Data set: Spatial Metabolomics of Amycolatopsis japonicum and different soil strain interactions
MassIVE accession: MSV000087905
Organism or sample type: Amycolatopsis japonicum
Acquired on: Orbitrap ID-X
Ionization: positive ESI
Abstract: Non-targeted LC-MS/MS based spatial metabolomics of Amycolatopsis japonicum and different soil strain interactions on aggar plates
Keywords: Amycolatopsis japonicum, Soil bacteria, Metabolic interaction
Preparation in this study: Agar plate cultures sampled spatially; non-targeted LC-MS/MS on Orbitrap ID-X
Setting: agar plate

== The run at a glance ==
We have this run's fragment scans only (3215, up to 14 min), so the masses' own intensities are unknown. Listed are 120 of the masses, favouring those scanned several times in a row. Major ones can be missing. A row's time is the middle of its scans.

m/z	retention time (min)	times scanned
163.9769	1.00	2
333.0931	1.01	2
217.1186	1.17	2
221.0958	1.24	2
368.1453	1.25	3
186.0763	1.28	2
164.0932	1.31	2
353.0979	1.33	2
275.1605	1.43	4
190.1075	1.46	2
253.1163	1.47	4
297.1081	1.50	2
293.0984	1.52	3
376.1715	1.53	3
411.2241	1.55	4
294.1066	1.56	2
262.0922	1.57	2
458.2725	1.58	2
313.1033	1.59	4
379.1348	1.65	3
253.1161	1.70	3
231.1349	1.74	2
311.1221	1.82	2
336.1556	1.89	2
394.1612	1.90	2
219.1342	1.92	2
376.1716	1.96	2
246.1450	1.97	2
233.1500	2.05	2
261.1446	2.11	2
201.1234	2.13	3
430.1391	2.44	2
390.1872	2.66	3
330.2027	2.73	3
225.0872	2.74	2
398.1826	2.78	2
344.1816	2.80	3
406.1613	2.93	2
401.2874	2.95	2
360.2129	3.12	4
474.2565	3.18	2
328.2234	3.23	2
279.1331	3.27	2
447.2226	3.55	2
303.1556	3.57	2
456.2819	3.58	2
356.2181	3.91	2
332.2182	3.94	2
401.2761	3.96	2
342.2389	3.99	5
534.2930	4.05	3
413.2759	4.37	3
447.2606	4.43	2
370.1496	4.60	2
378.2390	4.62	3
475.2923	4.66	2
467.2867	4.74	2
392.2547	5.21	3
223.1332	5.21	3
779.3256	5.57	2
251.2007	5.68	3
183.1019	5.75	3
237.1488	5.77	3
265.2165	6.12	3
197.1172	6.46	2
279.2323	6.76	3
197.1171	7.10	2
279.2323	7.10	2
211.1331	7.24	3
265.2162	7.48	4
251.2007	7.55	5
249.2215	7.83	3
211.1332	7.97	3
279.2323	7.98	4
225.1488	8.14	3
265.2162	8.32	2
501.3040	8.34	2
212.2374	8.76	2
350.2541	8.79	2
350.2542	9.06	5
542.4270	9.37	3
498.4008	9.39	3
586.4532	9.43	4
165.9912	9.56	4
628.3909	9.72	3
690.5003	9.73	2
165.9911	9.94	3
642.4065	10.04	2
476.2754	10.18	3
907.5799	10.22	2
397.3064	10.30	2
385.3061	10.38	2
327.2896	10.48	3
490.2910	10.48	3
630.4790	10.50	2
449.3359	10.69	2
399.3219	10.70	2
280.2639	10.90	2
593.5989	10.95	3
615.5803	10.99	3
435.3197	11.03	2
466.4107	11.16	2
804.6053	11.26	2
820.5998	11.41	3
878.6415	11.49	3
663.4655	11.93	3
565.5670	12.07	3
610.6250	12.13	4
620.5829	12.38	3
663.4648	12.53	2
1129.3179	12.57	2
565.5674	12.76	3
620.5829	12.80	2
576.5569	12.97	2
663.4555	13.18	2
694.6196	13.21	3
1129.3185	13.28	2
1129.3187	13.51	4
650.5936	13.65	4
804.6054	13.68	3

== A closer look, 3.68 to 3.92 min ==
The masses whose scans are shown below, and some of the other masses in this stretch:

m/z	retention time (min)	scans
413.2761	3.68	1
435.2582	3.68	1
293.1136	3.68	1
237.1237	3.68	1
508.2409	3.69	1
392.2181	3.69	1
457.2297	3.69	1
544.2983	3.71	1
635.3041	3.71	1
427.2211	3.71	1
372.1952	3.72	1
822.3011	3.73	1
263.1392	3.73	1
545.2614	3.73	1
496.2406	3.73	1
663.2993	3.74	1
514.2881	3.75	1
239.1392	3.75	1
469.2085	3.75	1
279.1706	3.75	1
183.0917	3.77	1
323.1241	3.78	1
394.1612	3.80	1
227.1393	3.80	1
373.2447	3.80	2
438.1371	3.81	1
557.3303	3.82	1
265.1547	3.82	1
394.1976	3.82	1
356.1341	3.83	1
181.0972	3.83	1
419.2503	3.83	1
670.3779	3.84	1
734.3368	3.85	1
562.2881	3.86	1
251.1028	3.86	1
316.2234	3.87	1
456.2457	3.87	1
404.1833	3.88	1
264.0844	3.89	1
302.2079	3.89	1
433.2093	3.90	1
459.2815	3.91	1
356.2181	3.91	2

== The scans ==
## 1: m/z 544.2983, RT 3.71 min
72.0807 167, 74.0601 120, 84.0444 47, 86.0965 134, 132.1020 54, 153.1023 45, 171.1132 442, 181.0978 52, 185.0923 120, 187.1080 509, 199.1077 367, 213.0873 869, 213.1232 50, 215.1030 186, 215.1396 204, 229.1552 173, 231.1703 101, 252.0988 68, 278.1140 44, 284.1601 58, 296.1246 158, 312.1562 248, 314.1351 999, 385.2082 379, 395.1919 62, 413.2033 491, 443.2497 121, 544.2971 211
Likely formula C24H41N5O9 ([M+H]+, ion C24H42N5O9+). Confidence 0.73.
Peak formulas, by exact mass:
  72.0807 C4H10N+
  74.0601 C3H8NO+
  84.0444 C4H6NO+
  86.0965 C5H12N+
  132.1020 C6H14NO2+
  153.1023 C8H13N2O+
  171.1132 C8H15N2O2+
  181.0978 C9H13N2O2+
  185.0923 C8H13N2O3+
  187.1080 C8H15N2O3+
  199.1077 C9H15N2O3+
  213.0873 C9H13N2O4+
  213.1232 C10H17N2O3+
  215.1030 C9H15N2O4+
  215.1396 C10H19N2O3+
  229.1552 C11H21N2O3+
  231.1703 C11H23N2O3+
  278.1140 C13H16N3O4+
  284.1601 C13H22N3O4+
  296.1246 C13H18N3O5+
  314.1351 C13H20N3O6+
  385.2082 C17H29N4O6+
  395.1919 C18H27N4O6+
  413.2033 C18H29N4O7+
  443.2497 C20H35N4O7+
  544.2971 C24H42N5O9+ precursor
Chance of each structure for C24H41N5O9 [M+H]+:
  CCC(C)C(NC(=O)C(NC(=O)C1CCCN1C(=O)C(N)CC(=O)O)C(C)O)C(=O)NC(C(=O)O)C(C)C (in silico), p=11%
  CC(C)CC(NC(=O)C(NC(=O)C1CCCN1C(=O)C(N)C(C)C)C(C)O)C(=O)NC(CC(=O)O)C(=O)O, p=9%
  none of these, p=80%

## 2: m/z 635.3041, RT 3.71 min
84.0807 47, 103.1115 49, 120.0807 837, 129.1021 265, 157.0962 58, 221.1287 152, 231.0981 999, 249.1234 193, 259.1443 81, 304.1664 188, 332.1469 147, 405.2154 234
Fragments with one fitting formula: 129.1021 C6H13N2O+, 120.0807 C8H10N+.

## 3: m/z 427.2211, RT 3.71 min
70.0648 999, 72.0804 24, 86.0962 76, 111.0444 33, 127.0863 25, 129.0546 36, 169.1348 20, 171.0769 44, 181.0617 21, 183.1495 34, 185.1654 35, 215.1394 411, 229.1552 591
Fragments with one fitting formula: 86.0962 C5H12N+, 70.0648 C4H8N+.

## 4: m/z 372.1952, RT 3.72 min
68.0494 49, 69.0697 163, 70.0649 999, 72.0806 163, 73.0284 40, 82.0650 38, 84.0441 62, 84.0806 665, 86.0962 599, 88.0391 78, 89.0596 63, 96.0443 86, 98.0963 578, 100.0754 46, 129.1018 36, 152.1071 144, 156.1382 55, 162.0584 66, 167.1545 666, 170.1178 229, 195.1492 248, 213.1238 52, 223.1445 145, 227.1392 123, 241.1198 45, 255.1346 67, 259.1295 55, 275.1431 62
Candidate ion formulas, none certain: C17H30N3O4S+ 0.63. The first would be C17H29N3O4S as [M+H]+. If C17H30N3O4S+: fragment formulas: 275.1431 C12H23N2O3S+, 255.1346 C12H19N2O4+, 227.1392 C11H19N2O3+, 223.1445 C12H19N2O2+, 213.1238 C10H17N2O3+, 195.1492 C11H19N2O+, 170.1178 C9H16NO2+, 167.1545 C10H19N2+, 162.0584 C6H12NO2S+, 156.1382 C9H18NO+, 152.1071 C9H14NO+, 100.0754 C5H10NO+, 98.0963 C6H12N+, 96.0443 C5H6NO+, 88.0391 C3H6NO2+, 86.0962 C5H12N+, 84.0806 C5H10N+, 84.0441 C4H6NO+, 72.0806 C4H10N+, 70.0649 C4H8N+, 69.0697 C5H9+, 68.0494 C4H6N+.

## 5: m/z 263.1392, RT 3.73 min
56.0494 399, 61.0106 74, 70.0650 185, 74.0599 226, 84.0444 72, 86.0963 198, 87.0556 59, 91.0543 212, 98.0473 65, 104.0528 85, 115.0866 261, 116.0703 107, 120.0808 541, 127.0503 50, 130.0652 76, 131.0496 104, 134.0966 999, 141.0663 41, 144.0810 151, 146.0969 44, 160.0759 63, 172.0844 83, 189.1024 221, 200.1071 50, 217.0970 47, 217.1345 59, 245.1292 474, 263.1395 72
The ion is C14H19N2O3+. Confidence 0.99. Class: Carboxylic acids and derivatives. May be an in-source fragment.
Peak formulas, by exact mass:
  56.0494 C3H6N+
  70.0650 C4H8N+
  74.0599 C3H8NO+
  84.0444 C4H6NO+
  86.0963 C5H12N+
  87.0556 C3H7N2O+
  91.0543 C7H7+
  115.0866 C5H11N2O+
  116.0703 C5H10NO2+
  120.0808 C8H10N+
  127.0503 C5H7N2O2+
  130.0652 C9H8N+
  131.0496 C9H7O+
  134.0966 C9H12N+
  141.0663 C6H9N2O2+
  144.0810 C10H10N+
  146.0969 C10H12N+
  160.0759 C10H10NO+
  189.1024 C11H13N2O+ (loss of C3H6O2)
  200.1071 C13H14NO+ (loss of CH5NO2)
  217.0970 C12H13N2O2+ (loss of C2H6O)
  245.1292 C14H17N2O2+ (loss of H2O)
  263.1395 C14H19N2O3+ precursor

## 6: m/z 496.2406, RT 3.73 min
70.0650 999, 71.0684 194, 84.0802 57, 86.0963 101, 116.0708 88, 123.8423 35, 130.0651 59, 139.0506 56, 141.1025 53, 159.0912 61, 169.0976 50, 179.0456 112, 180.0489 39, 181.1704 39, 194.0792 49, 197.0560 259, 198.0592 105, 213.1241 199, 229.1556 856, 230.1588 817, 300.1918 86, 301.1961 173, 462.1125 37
Fragments with one fitting formula: 169.0976 C8H13N2O2+, 159.0912 C10H11N2+, 141.1025 C7H13N2O+, 139.0506 C6H7N2O2+, 130.0651 C9H8N+, 116.0708 C5H10NO2+, 86.0963 C5H12N+, 84.0802 C5H10N+, 70.0650 C4H8N+.

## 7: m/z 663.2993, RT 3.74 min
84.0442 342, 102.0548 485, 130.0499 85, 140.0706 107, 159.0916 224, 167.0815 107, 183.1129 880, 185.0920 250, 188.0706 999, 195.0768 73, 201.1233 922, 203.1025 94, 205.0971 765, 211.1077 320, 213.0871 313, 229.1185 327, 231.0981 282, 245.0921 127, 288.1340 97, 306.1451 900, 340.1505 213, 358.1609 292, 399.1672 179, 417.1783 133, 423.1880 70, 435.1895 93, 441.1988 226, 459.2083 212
Likely formula C30H42N6O11 ([M+H]+, ion C30H43N6O11+). Confidence 1.00.
Peak formulas, by exact mass:
  84.0442 C4H6NO+
  102.0548 C4H8NO2+
  130.0499 C5H8NO3+
  140.0706 C7H10NO2+
  159.0916 C10H11N2+
  167.0815 C8H11N2O2+
  183.1129 C9H15N2O2+
  185.0920 C8H13N2O3+
  188.0706 C11H10NO2+
  195.0768 C9H11N2O3+
  201.1233 C9H17N2O3+
  203.1025 C8H15N2O4+
  205.0971 C11H13N2O2+
  211.1077 C10H15N2O3+
  213.0871 C9H13N2O4+
  229.1185 C10H17N2O4+
  245.0921 C13H13N2O3+
  288.1340 C15H18N3O3+
  306.1451 C15H20N3O4+
  340.1505 C15H22N3O6+
  358.1609 C15H24N3O7+
  423.1880 C19H27N4O7+
  441.1988 C19H29N4O8+
  459.2083 C19H31N4O9+
Chance of each structure for C30H42N6O11 [M+H]+:
  CC(C)C(NC(=O)C(N)CCC(=O)O)C(=O)NC(CCC(=O)O)C(=O)NC(C(=O)NC(Cc1c[nH]c2ccccc12)C(=O)O)C(C)O (in silico), p=19%
  none of these, p=81%

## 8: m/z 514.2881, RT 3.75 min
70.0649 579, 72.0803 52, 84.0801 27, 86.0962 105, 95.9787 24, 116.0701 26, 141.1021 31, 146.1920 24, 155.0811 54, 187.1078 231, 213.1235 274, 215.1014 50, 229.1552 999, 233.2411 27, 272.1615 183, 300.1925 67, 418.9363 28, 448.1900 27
Likely formula C23H39N5O8 ([M+H]+, ion C23H40N5O8+). Confidence 0.87.
Peak formulas, by exact mass:
  70.0649 C4H8N+
  72.0803 C4H10N+
  86.0962 C5H12N+
  155.0811 C7H11N2O2+
  187.1078 C8H15N2O3+
  213.1235 C10H17N2O3+
  229.1552 C11H21N2O3+
  300.1925 C14H26N3O4+

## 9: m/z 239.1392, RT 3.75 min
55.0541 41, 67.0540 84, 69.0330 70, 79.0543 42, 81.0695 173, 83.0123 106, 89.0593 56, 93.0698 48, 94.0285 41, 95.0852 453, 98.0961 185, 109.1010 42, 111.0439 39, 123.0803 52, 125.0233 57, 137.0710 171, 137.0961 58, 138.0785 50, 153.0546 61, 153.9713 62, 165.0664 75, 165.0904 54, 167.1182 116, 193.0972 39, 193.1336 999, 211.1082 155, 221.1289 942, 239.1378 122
Likely formula C12H18N2O3 ([M+H]+, ion C12H19N2O3+). Confidence 0.92.
Peak formulas, by exact mass:
  55.0541 C4H7+
  67.0540 C5H7+
  69.0330 C4H5O+
  79.0543 C6H7+
  81.0695 C6H9+
  83.0123 C4H3O2+
  93.0698 C7H9+
  94.0285 C5H4NO+
  95.0852 C7H11+
  98.0961 C6H12N+
  109.1010 C8H13+
  123.0803 C8H11O+
  125.0233 C6H5O3+
  137.0710 C7H9N2O+
  137.0961 C9H13O+
  153.0546 C8H9O3+ (loss of C4H10N2)
  165.0664 C8H9N2O2+ (loss of C4H10O)
  165.0904 C10H13O2+ (loss of C2H6N2O)
  167.1182 C9H15N2O+ (loss of C3H4O2)
  193.1336 C11H17N2O+ (loss of CH2O2)
  211.1082 C10H15N2O3+ (loss of C2H4)
  221.1289 C12H17N2O2+ (loss of H2O)
  239.1378 C12H19N2O3+ precursor

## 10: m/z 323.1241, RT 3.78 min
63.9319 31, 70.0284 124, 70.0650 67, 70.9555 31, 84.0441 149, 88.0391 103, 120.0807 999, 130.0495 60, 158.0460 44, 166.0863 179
Likely formula C15H18N2O6 ([M+H]+, ion C15H19N2O6+). Confidence 0.97. Class: Carboxylic acids and derivatives.
Peak formulas, by exact mass:
  70.0284 C3H4NO+
  70.0650 C4H8N+
  84.0441 C4H6NO+
  88.0391 C3H6NO2+
  120.0807 C8H10N+
  130.0495 C5H8NO3+
  166.0863 C9H12NO2+
Chance of each structure for C15H18N2O6 [M+H]+:
  CC(=O)NC(CC(=O)O)C(=O)NC(Cc1ccccc1)C(=O)O (in silico), p=21%
  none of these, p=79%

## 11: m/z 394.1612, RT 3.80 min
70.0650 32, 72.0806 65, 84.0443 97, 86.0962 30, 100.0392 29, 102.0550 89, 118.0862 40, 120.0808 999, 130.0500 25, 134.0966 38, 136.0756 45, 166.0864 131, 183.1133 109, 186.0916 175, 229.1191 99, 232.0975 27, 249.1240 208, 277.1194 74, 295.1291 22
Likely formula C18H23N3O7 ([M+H]+, ion C18H24N3O7+). Confidence 1.00.
Peak formulas, by exact mass:
  72.0806 C4H10N+
  84.0443 C4H6NO+
  102.0550 C4H8NO2+
  120.0808 C8H10N+
  136.0756 C8H10NO+
  166.0864 C9H12NO2+
  183.1133 C9H15N2O2+
  186.0916 C12H12NO+
  229.1191 C10H17N2O4+
  249.1240 C13H17N2O3+

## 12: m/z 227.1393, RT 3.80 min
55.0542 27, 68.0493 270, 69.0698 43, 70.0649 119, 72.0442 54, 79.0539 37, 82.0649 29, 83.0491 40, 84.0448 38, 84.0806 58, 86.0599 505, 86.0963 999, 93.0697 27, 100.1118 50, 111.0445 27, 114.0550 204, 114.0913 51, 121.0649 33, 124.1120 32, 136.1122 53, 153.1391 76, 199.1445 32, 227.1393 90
C11H18N2O3, [M+H]+: cyclo(L-Leu-L-4-Hyp) or an isomer (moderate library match). CC(C)CC1NC(=O)C2CC(O)CN2C1=O. (Organic acids and derivatives > Carboxylic acids and derivatives).
Peak formulas, by exact mass:
  68.0493 C4H6N+
  86.0599 C4H8NO+
  86.0963 C5H12N+
  114.0550 C5H8NO2+
  114.0913 C6H12NO+
  136.1122 C9H14N+ (loss of C2H5NO3)
  153.1391 C9H17N2+ (loss of C2H2O3)
  199.1445 C10H19N2O2+ (loss of CO)
  227.1393 C11H19N2O3+ precursor

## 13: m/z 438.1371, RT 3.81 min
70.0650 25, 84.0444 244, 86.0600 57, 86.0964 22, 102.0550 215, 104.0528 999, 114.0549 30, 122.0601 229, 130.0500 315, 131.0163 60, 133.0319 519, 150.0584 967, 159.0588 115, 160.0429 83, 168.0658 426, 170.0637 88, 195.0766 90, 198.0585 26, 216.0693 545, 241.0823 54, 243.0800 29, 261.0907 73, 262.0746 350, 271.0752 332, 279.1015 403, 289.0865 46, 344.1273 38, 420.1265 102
Likely formula C16H27N3O7S2 ([M+H]+, ion C16H28N3O7S2+). Confidence 0.97. Class: Carboxylic acids and derivatives.
Peak formulas, by exact mass:
  84.0444 C4H6NO+
  86.0600 C4H8NO+
  102.0550 C4H8NO2+
  104.0528 C4H10NS+
  122.0601 C7H8NO+
  130.0500 C5H8NO3+
  131.0163 C5H7O2S+
  133.0319 C5H9O2S+
  150.0584 C5H12NO2S+
  159.0588 C6H11N2OS+
  160.0429 C6H10NO2S+
  168.0658 C8H10NO3+
  170.0637 C8H12NOS+
  195.0766 C9H11N2O3+
  216.0693 C9H14NO3S+
  261.0907 C10H17N2O4S+
  262.0746 C10H16NO5S+
  271.0752 C11H15N2O4S+
  279.1015 C10H19N2O5S+
  420.1265 C16H26N3O6S2+ (loss of H2O)
Chance of each structure for C16H27N3O7S2 [M+H]+:
  CSCCC(NC(=O)CCC(NC(=O)C(CCSC)NC=O)C(=O)O)C(=O)O (in silico), p=18%
  none of these, p=82%

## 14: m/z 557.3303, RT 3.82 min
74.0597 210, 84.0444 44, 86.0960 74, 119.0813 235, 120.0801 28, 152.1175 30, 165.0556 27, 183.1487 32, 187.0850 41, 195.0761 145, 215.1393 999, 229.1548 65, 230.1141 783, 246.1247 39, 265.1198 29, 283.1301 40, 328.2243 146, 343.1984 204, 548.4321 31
Likely formula C25H44N6O8 ([M+H]+, ion C25H45N6O8+). Confidence 0.75.
Peak formulas, by exact mass:
  74.0597 C3H8NO+
  84.0444 C4H6NO+
  86.0960 C5H12N+
  119.0813 C4H11N2O2+
  195.0761 C9H11N2O3+
  215.1393 C10H19N2O3+
  229.1548 C11H21N2O3+
  230.1141 C9H16N3O4+

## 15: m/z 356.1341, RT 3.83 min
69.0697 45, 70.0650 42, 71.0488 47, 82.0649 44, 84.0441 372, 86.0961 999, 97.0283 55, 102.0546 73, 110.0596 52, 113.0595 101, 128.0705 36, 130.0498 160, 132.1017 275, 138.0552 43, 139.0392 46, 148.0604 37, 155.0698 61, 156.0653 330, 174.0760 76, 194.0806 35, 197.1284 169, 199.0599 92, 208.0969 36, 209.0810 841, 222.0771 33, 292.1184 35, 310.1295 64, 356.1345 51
The ion is C16H22NO8+. Confidence 0.95. Class: Carboxylic acids and derivatives.
Peak formulas, by exact mass:
  69.0697 C5H9+
  70.0650 C4H8N+
  71.0488 C4H7O+
  82.0649 C5H8N+
  84.0441 C4H6NO+
  86.0961 C5H12N+
  97.0283 C5H5O2+
  102.0546 C4H8NO2+
  110.0596 C6H8NO+
  113.0595 C6H9O2+
  130.0498 C5H8NO3+
  132.1017 C6H14NO2+
  138.0552 C7H8NO2+
  139.0392 C7H7O3+
  155.0698 C8H11O3+
  156.0653 C7H10NO3+
  174.0760 C7H12NO4+
  199.0599 C9H11O5+
  209.0810 C11H13O4+
  310.1295 C15H20NO6+ (loss of CH2O2)
  356.1345 C16H22NO8+ precursor

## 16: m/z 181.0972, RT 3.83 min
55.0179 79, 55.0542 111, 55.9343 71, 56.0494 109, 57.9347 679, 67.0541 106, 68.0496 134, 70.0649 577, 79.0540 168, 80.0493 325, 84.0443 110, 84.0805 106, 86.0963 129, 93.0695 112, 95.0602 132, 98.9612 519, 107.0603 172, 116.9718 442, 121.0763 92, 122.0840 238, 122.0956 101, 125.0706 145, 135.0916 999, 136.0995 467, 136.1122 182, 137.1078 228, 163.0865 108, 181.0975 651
The ion is C9H13N2O2+. Confidence 1.00. Class: Diazines.
Peak formulas, by exact mass:
  55.0179 C3H3O+
  55.0542 C4H7+
  56.0494 C3H6N+
  67.0541 C5H7+
  68.0496 C4H6N+
  70.0649 C4H8N+
  79.0540 C6H7+
  80.0493 C5H6N+
  84.0443 C4H6NO+ (loss of C5H7NO)
  84.0805 C5H10N+ (loss of C4H3NO2)
  93.0695 C7H9+ (loss of C2H4N2O2)
  95.0602 C5H7N2+ (loss of C4H6O2)
  107.0603 C6H7N2+ (loss of C3H6O2)
  121.0763 C7H9N2+ (loss of C2H4O2)
  122.0840 C7H10N2+•
  122.0956 C8H12N+ (loss of CHNO2)
  125.0706 C6H9N2O+ (loss of C3H4O)
  135.0916 C8H11N2+ (loss of CH2O2)
  136.0995 C8H12N2+•
  137.1078 C8H13N2+ (loss of CO2)
  163.0865 C9H11N2O+ (loss of H2O)
  181.0975 C9H13N2O2+ precursor

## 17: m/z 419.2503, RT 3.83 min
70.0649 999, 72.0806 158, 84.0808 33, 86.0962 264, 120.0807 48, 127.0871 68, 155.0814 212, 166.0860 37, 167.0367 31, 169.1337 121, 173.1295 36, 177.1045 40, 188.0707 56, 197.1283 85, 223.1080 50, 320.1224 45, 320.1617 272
Fragments with one fitting formula: 169.1337 C9H17N2O+, 155.0814 C7H11N2O2+, 127.0871 C6H11N2O+, 86.0962 C5H12N+, 72.0806 C4H10N+, 70.0649 C4H8N+.

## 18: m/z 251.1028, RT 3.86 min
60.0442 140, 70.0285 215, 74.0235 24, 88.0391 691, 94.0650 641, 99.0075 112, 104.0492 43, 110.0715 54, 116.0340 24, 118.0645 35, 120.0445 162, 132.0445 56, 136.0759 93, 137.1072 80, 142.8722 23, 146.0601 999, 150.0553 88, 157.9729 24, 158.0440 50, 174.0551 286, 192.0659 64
Level 2: C12H14N2O4 | [M+H]+ | CC(=O)NC(CC(=O)c1ccccc1N)C(=O)O.
Peak formulas, by exact mass:
  60.0442 C2H6NO+
  70.0285 C3H4NO+
  74.0235 C2H4NO2+
  88.0391 C3H6NO2+
  94.0650 C6H8N+ (*c1ccccc1N)
  99.0075 C4H3O3+
  104.0492 C7H6N+
  116.0340 C4H6NO3+ (*C(NC(C)=O)C(=O)O)
  120.0445 C7H6NO+ (*C(=O)c1ccccc1N)
  132.0445 C8H6NO+
  136.0759 C8H10NO+ (*CC(=O)c1ccccc1N)
  146.0601 C9H8NO+
  150.0553 C8H8NO2+
  158.0440 C6H8NO4+ (*C(=O)CC(NC(C)=O)C(=O)O)
  174.0551 C10H8NO2+ (loss of C2H7NO2)
  192.0659 C10H10NO3+ (*C(CC(=O)c1ccccc1N)C(=O)O)

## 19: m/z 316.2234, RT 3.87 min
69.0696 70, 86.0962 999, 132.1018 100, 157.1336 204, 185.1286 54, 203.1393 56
Likely formula C15H29N3O4 ([M+H]+, ion C15H30N3O4+). Confidence 0.99.
Peak formulas, by exact mass:
  69.0696 C5H9+
  86.0962 C5H12N+
  132.1018 C6H14NO2+
  157.1336 C8H17N2O+
  185.1286 C9H17N2O2+
  203.1393 C9H19N2O3+
Chance of each structure for C15H29N3O4 [M+H]+:
  Leu-Ala-Leu, CC(C)CC(N)C(=O)NC(C)C(=O)NC(CC(C)C)C(=O)O, p=13%
  none of these, p=87%

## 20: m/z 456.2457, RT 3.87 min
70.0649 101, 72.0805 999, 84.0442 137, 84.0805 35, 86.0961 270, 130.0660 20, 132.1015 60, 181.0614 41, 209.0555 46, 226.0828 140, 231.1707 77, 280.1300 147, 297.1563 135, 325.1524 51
The ion is C20H34N5O7+. Confidence 0.95.
Peak formulas, by exact mass:
  70.0649 C4H8N+
  72.0805 C4H10N+
  84.0442 C4H6NO+
  86.0961 C5H12N+
  132.1015 C6H14NO2+
  181.0614 C8H9N2O3+
  209.0555 C9H9N2O4+
  226.0828 C9H12N3O4+
  231.1707 C11H23N2O3+
  297.1563 C13H21N4O4+

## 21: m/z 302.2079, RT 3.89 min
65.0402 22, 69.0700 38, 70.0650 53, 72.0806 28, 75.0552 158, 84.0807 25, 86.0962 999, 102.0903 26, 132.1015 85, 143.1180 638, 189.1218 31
Likely formula C14H27N3O4 ([M+H]+, ion C14H28N3O4+). Confidence 0.98.
Peak formulas, by exact mass:
  70.0650 C4H8N+
  75.0552 C2H7N2O+
  86.0962 C5H12N+
  132.1015 C6H14NO2+
  143.1180 C7H15N2O+
Chance of each structure for C14H27N3O4 [M+H]+:
  Gly-Ile-Ile, CCC(C)C(NC(=O)C(NC(=O)CN)C(C)CC)C(=O)O, p=17%
  Gly-Leu-Ile, CCC(C)C(NC(=O)C(CC(C)C)NC(=O)CN)C(=O)O, p=5%
  Gly-Ile-Leu, CCC(C)C(NC(=O)CN)C(=O)NC(CC(C)C)C(=O)O, p=4%
  none of these, p=74%

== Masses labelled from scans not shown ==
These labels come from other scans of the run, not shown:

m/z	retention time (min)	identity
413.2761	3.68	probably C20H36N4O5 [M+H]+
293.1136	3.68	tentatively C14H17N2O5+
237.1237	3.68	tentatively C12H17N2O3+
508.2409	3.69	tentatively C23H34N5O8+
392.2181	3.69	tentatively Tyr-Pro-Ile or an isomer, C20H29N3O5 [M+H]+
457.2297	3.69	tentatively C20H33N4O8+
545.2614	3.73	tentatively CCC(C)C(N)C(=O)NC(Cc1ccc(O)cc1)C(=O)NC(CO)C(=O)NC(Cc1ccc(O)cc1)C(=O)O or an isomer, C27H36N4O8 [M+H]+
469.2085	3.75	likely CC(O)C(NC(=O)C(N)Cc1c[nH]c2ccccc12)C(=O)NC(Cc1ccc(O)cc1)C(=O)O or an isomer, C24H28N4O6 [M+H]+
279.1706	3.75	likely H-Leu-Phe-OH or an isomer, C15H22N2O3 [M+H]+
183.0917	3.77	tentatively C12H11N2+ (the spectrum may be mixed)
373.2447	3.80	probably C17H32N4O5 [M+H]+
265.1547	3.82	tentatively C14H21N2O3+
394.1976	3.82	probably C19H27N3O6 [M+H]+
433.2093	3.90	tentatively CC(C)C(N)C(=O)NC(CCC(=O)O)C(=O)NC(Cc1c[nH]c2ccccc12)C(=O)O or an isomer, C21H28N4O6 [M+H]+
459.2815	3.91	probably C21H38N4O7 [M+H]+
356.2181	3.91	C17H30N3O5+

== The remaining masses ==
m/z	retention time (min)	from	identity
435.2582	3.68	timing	probably [M+Na]+ of the molecule that gives 413.2761 (C20H36N4O5)
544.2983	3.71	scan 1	probably C24H41N5O9 [M+H]+
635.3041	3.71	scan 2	unknown
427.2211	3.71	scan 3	unknown
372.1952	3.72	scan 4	unknown
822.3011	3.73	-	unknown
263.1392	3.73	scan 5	C14H19N2O3+
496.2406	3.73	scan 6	unknown
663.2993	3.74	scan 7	probably C30H42N6O11 [M+H]+
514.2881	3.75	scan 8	probably C23H39N5O8 [M+H]+
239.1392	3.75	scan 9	probably C12H18N2O3 [M+H]+
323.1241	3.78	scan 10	probably C15H18N2O6 [M+H]+
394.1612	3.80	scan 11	probably C18H23N3O7 [M+H]+
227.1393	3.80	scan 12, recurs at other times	tentatively cyclo(L-Leu-L-4-Hyp) or an isomer, C11H18N2O3 [M+H]+ (perhaps background, or a peak's tail)
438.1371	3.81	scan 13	probably C16H27N3O7S2 [M+H]+
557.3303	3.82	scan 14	probably C25H44N6O8 [M+H]+
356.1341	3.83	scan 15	C16H22NO8+
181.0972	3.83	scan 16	C9H13N2O2+
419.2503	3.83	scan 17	unknown
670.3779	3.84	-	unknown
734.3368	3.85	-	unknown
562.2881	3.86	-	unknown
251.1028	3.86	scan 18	putatively CC(=O)NC(CC(=O)c1ccccc1N)C(=O)O, C12H14N2O4 [M+H]+
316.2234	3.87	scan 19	probably C15H29N3O4 [M+H]+
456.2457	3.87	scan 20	C20H34N5O7+
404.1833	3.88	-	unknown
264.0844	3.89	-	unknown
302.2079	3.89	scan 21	probably C14H27N3O4 [M+H]+

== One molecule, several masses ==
- At 3.68 min, 2 masses probably come from one molecule, C20H36N4O5: 413.2761 [M+H]+ and 435.2582 [M+Na]+.